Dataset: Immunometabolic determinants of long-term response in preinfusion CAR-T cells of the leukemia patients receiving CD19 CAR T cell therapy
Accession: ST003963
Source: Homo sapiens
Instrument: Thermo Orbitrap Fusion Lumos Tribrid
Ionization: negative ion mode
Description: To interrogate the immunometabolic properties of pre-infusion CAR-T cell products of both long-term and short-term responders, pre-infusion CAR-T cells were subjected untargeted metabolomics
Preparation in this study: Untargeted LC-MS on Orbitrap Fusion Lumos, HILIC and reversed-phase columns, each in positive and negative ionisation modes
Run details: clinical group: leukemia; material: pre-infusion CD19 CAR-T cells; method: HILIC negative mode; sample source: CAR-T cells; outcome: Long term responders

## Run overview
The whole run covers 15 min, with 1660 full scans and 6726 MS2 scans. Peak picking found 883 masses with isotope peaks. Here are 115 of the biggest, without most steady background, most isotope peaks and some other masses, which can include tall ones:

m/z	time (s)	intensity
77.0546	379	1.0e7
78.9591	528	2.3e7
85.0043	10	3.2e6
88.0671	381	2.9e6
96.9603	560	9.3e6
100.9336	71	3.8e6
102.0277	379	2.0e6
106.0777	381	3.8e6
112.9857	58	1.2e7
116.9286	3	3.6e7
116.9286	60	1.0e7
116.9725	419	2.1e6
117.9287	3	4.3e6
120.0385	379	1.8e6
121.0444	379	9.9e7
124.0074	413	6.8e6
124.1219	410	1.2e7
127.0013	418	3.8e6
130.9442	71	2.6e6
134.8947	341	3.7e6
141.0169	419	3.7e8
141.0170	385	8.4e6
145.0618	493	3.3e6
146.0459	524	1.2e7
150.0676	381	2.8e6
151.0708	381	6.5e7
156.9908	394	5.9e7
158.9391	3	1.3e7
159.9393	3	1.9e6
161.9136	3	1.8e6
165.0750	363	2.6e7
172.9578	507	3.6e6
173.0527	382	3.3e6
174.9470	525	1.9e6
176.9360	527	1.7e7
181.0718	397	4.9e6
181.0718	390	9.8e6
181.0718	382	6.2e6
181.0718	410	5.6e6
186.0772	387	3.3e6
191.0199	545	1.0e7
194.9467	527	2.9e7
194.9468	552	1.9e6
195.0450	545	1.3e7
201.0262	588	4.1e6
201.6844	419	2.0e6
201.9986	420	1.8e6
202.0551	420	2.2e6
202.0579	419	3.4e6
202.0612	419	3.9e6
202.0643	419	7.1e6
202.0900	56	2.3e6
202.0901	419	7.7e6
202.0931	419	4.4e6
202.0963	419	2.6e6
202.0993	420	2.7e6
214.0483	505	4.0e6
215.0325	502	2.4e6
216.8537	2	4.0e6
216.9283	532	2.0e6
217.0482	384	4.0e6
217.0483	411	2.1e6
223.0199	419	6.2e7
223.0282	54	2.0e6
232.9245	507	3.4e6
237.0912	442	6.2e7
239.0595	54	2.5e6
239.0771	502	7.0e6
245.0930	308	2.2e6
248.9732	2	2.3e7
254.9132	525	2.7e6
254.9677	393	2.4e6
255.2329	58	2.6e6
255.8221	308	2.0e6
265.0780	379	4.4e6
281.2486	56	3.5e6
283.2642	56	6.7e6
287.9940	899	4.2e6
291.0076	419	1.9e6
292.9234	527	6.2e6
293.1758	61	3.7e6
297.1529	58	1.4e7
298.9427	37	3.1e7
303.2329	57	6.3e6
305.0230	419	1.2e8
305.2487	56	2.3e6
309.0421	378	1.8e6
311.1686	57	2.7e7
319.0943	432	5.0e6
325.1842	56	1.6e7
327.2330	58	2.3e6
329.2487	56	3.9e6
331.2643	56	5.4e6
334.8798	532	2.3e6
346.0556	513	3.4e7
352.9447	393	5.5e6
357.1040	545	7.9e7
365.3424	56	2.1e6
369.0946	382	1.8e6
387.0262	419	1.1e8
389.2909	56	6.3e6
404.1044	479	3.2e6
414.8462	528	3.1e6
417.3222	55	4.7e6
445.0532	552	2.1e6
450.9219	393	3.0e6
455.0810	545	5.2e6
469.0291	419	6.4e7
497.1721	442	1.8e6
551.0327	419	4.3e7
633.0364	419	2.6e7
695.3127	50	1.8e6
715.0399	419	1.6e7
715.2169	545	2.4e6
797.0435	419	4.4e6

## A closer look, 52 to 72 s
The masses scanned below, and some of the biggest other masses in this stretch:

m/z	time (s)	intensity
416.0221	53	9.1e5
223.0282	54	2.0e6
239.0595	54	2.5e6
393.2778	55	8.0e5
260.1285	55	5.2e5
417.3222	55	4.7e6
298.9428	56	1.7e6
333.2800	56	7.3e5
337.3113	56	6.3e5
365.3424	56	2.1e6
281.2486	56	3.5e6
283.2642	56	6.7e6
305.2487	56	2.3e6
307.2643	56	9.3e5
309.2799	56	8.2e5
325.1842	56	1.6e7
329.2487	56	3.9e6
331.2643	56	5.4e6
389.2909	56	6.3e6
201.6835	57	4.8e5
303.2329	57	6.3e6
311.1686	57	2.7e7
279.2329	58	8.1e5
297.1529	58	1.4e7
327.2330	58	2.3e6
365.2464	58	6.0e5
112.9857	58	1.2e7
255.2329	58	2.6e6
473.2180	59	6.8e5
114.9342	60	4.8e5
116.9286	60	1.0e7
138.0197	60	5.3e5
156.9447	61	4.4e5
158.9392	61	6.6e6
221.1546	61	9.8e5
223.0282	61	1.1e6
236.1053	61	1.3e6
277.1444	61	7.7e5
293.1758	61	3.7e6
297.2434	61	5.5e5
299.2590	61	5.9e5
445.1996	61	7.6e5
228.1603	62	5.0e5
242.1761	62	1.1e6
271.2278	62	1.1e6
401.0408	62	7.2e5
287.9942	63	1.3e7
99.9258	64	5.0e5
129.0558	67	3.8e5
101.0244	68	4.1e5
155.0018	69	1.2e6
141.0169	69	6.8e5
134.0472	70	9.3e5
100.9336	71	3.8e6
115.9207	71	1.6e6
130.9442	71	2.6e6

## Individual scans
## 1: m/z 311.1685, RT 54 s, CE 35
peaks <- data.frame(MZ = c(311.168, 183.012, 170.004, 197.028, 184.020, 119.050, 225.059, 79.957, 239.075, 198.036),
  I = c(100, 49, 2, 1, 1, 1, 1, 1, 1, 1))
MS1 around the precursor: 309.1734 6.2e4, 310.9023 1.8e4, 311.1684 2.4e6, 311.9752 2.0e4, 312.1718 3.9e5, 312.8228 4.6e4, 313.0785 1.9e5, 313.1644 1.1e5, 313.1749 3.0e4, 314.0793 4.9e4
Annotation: C17H27O3S-; most likely C17H28O3S as [M-H]-. No structure assigned. Likely class: Benzene and substituted derivatives.
Ranked candidates for C17H28O3S [M-H]-:
- 4-undecan-3-ylbenzenesulfonic acid, CCCCCCCCC(CC)c1ccc(S(=O)(=O)O)cc1, p=0.13
- 4-undecan-6-ylbenzenesulfonic acid, CCCCCC(CCCCC)c1ccc(S(=O)(=O)O)cc1, p=0.11
- C11-LAS, CCCCCCC(CCCC)c1ccc(S(=O)(=O)O)cc1, p=0.07
- 4-undecan-2-ylbenzenesulfonic acid, CCCCCCCCCC(C)c1ccc(S(=O)(=O)O)cc1, p=0.07
- not listed, p=0.62

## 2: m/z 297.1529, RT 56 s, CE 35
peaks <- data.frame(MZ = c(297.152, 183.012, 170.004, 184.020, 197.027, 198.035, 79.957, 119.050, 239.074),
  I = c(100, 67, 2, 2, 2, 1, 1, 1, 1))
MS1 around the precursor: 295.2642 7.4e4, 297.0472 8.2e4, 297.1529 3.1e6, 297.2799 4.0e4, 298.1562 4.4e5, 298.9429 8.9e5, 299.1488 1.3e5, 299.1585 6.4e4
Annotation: C16H25O3S-; most likely C16H26O3S as [M-H]-. No structure assigned. Likely class: Benzene and substituted derivatives.
Ranked candidates for C16H26O3S [M-H]-:
- 4-decan-3-ylbenzenesulfonic acid, CCCCCCCC(CC)c1ccc(S(=O)(=O)O)cc1, p=0.09
- 4-decan-2-ylbenzenesulfonic acid, CCCCCCCCC(C)c1ccc(S(=O)(=O)O)cc1, p=0.07
- 4-decylbenzenesulfonic acid, CCCCCCCCCCc1ccc(S(=O)(=O)O)cc1, p=0.05
- 4-decan-5-ylbenzenesulfonic acid, CCCCCC(CCCC)c1ccc(S(=O)(=O)O)cc1, p=0.04
- C10-LAS, CCCCCCC(CCC)c1ccc(S(=O)(=O)O)cc1, p=0.04
- not listed, p=0.71

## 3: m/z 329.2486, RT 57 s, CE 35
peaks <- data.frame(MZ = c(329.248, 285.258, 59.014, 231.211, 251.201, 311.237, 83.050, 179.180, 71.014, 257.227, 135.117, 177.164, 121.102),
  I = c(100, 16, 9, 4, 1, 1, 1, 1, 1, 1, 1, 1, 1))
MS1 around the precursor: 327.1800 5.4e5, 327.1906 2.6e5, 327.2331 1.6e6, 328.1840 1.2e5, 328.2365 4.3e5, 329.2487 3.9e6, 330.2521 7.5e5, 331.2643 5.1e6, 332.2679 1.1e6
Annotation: Assigned product ions: 285.258 C21H33-, 59.014 C2H3O2-. C22H33O2-; most likely C22H34O2 as [M-H]-. No structure assigned. Likely class: Fatty Acyls.

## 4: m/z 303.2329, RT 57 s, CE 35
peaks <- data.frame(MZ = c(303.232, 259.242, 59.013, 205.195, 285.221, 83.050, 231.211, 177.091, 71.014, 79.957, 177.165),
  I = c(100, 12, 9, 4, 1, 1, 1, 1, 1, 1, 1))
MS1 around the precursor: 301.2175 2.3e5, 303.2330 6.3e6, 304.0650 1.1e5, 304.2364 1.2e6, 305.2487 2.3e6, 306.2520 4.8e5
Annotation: Assigned product ions: 285.221 C20H29O-, 259.242 C19H31-, 205.195 C15H25-, 59.013 C2H3O2-. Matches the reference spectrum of FA 20:4: C20H32O2, ion [M-H]-. Belongs to fatty acid.

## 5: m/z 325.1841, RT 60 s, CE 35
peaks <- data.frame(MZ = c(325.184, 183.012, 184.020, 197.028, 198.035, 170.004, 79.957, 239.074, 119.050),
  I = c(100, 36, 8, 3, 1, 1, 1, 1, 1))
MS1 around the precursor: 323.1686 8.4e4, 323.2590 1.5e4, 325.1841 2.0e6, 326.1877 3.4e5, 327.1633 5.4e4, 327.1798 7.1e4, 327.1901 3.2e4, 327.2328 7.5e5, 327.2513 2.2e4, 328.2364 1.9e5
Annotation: Assigned ions: 197.028 C9H9O3S-, 183.012 C8H7O3S-. [M-H]- of C18H30O3S; a weak lead is 4-dodecan-6-ylbenzenesulfonic acid, CCCCCCC(CCCCC)c1ccc(S(=O)(=O)O)cc1 or something close to it. Likely class: Benzene and substituted derivatives.

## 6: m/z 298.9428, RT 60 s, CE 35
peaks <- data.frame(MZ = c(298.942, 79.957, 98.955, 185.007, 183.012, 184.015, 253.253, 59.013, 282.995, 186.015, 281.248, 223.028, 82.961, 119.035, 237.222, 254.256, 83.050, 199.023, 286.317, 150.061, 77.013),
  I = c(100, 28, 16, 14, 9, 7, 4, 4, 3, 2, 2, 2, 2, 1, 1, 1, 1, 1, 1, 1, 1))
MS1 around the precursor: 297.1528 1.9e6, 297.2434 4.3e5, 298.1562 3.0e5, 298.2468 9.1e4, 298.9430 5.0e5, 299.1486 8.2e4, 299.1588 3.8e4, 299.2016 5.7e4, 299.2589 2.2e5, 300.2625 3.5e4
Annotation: Reads as inorganic or metal-containing ion. This scan alone may not settle the call.

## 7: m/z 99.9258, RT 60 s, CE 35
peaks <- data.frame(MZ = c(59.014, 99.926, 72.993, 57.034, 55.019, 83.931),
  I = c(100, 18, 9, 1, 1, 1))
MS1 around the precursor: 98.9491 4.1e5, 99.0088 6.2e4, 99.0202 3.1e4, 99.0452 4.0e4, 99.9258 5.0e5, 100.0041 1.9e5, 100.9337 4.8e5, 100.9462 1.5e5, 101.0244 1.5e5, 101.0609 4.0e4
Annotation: No confident formula. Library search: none.

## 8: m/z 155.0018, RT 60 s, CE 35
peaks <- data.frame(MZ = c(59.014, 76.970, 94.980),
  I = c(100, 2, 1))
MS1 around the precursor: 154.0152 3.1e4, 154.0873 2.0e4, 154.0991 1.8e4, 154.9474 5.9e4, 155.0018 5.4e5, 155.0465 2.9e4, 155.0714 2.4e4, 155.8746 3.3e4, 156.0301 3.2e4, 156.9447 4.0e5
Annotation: Tentative composition C3H7O5S-. This spectrum alone may not be enough to confirm it.
Ranked candidates for C3H8O5S [M-H]-:
- LLQ, O=S(=O)(O)CC(O)CO, p=0.45
- 2,2-dihydroxypropane-1-sulfonic acid, CC(O)(O)CS(=O)(=O)O, p=0.03
- not listed, p=0.52

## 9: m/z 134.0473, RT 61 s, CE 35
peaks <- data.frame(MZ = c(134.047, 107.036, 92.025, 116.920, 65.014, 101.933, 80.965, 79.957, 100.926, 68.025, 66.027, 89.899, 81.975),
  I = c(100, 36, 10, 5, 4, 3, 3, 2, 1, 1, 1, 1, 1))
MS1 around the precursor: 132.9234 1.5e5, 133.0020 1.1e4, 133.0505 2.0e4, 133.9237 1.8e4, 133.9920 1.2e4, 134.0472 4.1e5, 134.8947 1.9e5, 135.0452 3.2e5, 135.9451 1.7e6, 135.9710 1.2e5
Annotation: Mass differences fit HCN to 107.036. Assigned ions: 107.036 C4H3N4-, 92.025 C4H2N3-, 65.014 C3HN2-. [M-H]- of C5H5N5; probably Adenine, Nc1nc[nH]c2ncnc1-2 or a near isomer.
Ranked candidates for C5H5N5 [M-H]-:
- Adenine, Nc1nc[nH]c2ncnc1-2, p=0.45
- not listed, p=0.55

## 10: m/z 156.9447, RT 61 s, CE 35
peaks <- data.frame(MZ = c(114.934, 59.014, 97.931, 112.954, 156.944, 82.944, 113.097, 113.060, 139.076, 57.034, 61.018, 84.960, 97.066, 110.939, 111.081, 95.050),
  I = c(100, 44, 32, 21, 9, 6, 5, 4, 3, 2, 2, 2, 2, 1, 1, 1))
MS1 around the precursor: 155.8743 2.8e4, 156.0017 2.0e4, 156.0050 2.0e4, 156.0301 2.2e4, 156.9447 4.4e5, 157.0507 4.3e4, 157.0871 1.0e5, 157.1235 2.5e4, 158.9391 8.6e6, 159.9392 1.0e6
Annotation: Probably not a sample metabolite as such: nickel adduct ion, NiC5H2NNa-.

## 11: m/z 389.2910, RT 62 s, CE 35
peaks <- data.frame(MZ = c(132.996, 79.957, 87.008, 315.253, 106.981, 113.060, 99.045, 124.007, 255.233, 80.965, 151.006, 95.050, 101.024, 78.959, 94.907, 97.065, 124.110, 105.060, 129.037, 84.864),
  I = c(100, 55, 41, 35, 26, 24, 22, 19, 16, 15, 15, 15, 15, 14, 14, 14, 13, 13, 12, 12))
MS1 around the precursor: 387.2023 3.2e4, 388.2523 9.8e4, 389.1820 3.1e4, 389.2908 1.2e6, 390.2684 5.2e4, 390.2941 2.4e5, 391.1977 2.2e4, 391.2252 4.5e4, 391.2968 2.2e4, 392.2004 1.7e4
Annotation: Tentative composition C21H41O6-. This scan alone may not settle the call.

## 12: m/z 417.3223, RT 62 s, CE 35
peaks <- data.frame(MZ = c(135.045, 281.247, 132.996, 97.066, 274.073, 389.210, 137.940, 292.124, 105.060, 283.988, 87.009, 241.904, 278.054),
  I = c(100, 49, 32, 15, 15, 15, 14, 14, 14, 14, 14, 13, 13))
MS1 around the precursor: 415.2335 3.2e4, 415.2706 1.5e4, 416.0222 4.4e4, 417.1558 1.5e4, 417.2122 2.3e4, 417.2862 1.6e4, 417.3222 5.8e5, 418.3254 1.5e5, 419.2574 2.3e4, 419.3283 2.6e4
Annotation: Tentative composition C23H45O6-. This scan alone may not settle the call.

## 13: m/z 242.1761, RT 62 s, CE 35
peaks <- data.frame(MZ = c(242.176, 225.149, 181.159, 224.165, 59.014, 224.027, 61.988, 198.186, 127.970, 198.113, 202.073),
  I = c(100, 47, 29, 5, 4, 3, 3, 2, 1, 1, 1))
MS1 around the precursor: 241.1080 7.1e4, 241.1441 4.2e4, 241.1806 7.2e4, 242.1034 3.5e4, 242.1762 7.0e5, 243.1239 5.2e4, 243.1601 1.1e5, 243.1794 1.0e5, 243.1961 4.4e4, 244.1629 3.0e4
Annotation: Fragments: 225.149 C13H21O3-, 224.165 C13H22NO2-, 181.159 C12H21O-, 59.014 C2H3O2-. C13H24NO3-; most likely C13H25NO3 as [M-H]-. No structure assigned. Likely class: Fatty Acyls.
Ranked candidates for C13H25NO3 [M-H]-:
- 13-amino-13-oxotridecanoic acid, NC(=O)CCCCCCCCCCCC(=O)O (in silico), p=0.17
- not listed, p=0.83

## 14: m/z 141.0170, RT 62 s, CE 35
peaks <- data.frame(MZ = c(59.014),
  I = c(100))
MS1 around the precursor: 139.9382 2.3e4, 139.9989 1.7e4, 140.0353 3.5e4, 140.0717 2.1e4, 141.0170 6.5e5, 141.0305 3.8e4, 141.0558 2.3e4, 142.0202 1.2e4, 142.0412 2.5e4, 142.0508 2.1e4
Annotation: C4H6NaO4-; most likely C4H8O4 as [M+Na-2H]-. No structure assigned. This ion alone may not settle the call.

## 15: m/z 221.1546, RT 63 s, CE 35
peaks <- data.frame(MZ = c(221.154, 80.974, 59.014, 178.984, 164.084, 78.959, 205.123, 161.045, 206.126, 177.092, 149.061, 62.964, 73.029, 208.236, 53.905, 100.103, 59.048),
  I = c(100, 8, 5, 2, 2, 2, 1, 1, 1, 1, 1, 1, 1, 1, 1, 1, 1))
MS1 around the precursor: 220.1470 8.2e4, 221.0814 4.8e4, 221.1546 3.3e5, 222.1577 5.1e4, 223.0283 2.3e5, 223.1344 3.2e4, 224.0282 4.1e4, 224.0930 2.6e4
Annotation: Assigned product ions: 205.123 C13H17O2-, 59.014 C2H3O2-. Composition C14H21O2-; not identified further.

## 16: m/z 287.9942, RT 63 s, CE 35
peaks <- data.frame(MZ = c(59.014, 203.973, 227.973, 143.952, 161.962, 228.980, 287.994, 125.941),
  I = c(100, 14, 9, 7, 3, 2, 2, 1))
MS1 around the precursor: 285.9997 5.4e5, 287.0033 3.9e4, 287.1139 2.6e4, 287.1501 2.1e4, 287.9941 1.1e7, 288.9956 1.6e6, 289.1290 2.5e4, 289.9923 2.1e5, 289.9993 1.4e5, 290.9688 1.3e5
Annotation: Formula candidates: C8H8N3O5P2- 0.60. The first would be C8H9N3O5P2 as [M-H]-. Assuming C8H8N3O5P2-: fragments: 227.973 C6H4N3O3P2-, 203.973 C4H4N3O3P2-, 59.014 C2H3O2-. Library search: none.

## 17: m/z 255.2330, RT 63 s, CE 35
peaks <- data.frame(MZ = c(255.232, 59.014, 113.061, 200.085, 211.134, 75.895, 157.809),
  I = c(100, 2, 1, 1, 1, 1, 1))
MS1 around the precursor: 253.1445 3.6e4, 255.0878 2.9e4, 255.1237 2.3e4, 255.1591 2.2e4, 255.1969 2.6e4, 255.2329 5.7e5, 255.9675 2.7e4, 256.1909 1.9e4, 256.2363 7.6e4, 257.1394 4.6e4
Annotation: Assigned ions: 113.061 C6H9O2-, 59.014 C2H3O2-. Tentative composition C16H31O2-.

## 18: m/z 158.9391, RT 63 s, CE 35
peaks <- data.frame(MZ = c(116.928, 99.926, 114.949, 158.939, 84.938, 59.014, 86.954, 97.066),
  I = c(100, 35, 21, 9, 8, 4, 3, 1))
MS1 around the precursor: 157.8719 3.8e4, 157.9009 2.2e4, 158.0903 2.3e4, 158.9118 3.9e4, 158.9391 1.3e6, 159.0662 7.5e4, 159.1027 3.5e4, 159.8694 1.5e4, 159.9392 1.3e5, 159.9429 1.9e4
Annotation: Reads as inorganic or metal-containing ion.

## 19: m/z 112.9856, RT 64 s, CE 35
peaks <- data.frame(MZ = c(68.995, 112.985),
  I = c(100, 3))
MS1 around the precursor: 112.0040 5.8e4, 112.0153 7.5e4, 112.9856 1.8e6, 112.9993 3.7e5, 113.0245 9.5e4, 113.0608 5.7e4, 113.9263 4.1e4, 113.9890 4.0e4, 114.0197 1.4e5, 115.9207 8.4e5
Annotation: Mass differences fit CO2 to 68.995. [M-H]- of C2HF3O2, probably Trifluoroacetic acid, O=C(O)C(F)(F)F. Likely class: Carboxylic acids and derivatives. This scan alone may not settle the call.
Ranked candidates for C2HF3O2 [M-H]-:
- Trifluoroacetic acid, O=C(O)C(F)(F)F, p=0.77
- not listed, p=0.23

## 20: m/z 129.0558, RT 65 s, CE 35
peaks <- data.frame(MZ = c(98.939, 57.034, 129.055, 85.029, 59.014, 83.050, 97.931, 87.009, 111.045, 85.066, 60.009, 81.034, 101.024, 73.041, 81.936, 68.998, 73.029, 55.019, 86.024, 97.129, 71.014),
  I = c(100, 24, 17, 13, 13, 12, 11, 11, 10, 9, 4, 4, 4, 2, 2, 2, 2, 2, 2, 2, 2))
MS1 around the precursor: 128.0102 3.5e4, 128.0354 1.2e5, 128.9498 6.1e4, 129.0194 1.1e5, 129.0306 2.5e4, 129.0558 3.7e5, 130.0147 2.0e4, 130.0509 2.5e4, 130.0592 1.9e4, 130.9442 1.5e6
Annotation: Mass differences fit C3H6 to 87.009, CH2O2 to 83.050. Fragments: 85.029 C4H5O2-, 59.014 C2H3O2-, 57.034 C3H5O-. Composition C6H9O3-; not identified further. Much of the strong signal is not assigned to this ion.

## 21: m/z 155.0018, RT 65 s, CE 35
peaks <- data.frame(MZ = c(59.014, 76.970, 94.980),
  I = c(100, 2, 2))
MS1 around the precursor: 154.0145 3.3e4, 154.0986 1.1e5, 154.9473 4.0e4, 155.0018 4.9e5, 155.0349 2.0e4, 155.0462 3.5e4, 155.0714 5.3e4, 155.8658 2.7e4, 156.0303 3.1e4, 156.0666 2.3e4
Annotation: Tentative composition C3H7O5S-. This spectrum alone may not be enough to confirm it.
Ranked candidates for C3H8O5S [M-H]-:
- LLQ, O=S(=O)(O)CC(O)CO, p=0.45
- 2,2-dihydroxypropane-1-sulfonic acid, CC(O)(O)CS(=O)(=O)O, p=0.03
- not listed, p=0.52

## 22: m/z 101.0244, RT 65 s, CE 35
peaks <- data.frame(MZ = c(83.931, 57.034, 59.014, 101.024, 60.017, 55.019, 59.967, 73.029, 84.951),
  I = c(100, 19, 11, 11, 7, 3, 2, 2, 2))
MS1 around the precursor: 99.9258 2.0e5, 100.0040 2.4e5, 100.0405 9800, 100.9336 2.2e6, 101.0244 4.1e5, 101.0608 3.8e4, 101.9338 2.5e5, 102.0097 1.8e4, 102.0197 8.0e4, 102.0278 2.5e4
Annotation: Assigned ions: 59.014 C2H3O2-, 57.034 C3H5O-. Tentative composition C4H5O3-. The spectrum may be mixed.

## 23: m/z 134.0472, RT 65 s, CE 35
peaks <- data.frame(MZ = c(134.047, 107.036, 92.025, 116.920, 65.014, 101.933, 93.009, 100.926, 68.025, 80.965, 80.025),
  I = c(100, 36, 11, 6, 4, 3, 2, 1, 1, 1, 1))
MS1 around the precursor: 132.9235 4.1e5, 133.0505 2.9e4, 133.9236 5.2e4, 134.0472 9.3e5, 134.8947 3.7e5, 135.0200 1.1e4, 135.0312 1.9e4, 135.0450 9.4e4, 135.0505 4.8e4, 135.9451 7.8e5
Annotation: Peaks explained: 107.036 C4H3N4-, 92.025 C4H2N3-, 80.025 C3H2N3-, 65.014 C3HN2-. Putatively Adenine (C5H5N5, [M-H]-): Nc1ncnc2[nH]cnc12. (Organoheterocyclic compounds > Imidazopyrimidines)

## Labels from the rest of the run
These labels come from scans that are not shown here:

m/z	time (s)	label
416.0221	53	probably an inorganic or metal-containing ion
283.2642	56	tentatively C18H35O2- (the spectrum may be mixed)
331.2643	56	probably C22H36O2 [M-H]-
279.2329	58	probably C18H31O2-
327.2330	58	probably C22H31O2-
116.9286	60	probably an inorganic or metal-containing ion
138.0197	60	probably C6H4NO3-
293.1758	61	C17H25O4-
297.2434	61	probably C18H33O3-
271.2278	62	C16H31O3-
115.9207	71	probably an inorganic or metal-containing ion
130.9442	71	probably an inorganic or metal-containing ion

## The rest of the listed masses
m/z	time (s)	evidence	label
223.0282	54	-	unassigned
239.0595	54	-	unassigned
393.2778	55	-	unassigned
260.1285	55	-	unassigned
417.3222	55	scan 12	tentatively C23H45O6-
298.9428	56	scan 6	probably an inorganic or metal-containing ion
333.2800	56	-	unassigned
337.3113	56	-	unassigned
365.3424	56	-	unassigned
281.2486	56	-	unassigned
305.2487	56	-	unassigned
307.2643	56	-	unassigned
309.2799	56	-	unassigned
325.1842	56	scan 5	tentatively 4-dodecan-6-ylbenzenesulfonic acid or an isomer, C18H30O3S [M-H]-, usually a lab contaminant
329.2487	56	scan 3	probably C22H34O2 [M-H]-
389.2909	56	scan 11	tentatively C21H41O6-
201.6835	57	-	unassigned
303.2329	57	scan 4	putatively FA 20:4, C20H32O2 [M-H]-
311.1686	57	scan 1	probably C17H28O3S [M-H]-
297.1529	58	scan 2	probably C16H26O3S [M-H]-
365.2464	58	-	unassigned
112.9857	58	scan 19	likely Trifluoroacetic acid, C2HF3O2 [M-H]-, usually a lab contaminant
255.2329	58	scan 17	tentatively C16H31O2-
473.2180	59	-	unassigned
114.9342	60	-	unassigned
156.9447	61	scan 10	probably a nickel adduct ion
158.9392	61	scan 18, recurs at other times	probably an inorganic or metal-containing ion (perhaps background, or a peak's tail)
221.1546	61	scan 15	probably C14H21O2-
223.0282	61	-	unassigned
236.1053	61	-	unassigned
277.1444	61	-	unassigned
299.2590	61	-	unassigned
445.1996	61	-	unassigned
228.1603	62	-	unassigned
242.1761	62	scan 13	probably C13H25NO3 [M-H]-
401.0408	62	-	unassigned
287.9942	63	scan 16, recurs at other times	unassigned (perhaps background, or a peak's tail)
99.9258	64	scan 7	unassigned
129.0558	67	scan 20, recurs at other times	probably C6H9O3- (the spectrum may be mixed) (perhaps background, or a peak's tail)
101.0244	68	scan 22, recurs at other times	tentatively C4H5O3- (the spectrum may be mixed) (perhaps background, or a peak's tail)
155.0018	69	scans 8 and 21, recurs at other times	tentatively C3H7O5S- (perhaps background, or a peak's tail)
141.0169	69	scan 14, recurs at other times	probably C4H8O4 [M+Na-2H]- (perhaps background, or a peak's tail)
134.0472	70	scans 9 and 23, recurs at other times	likely Adenine or an isomer, C5H5N5 [M-H]- (perhaps background, or a peak's tail)
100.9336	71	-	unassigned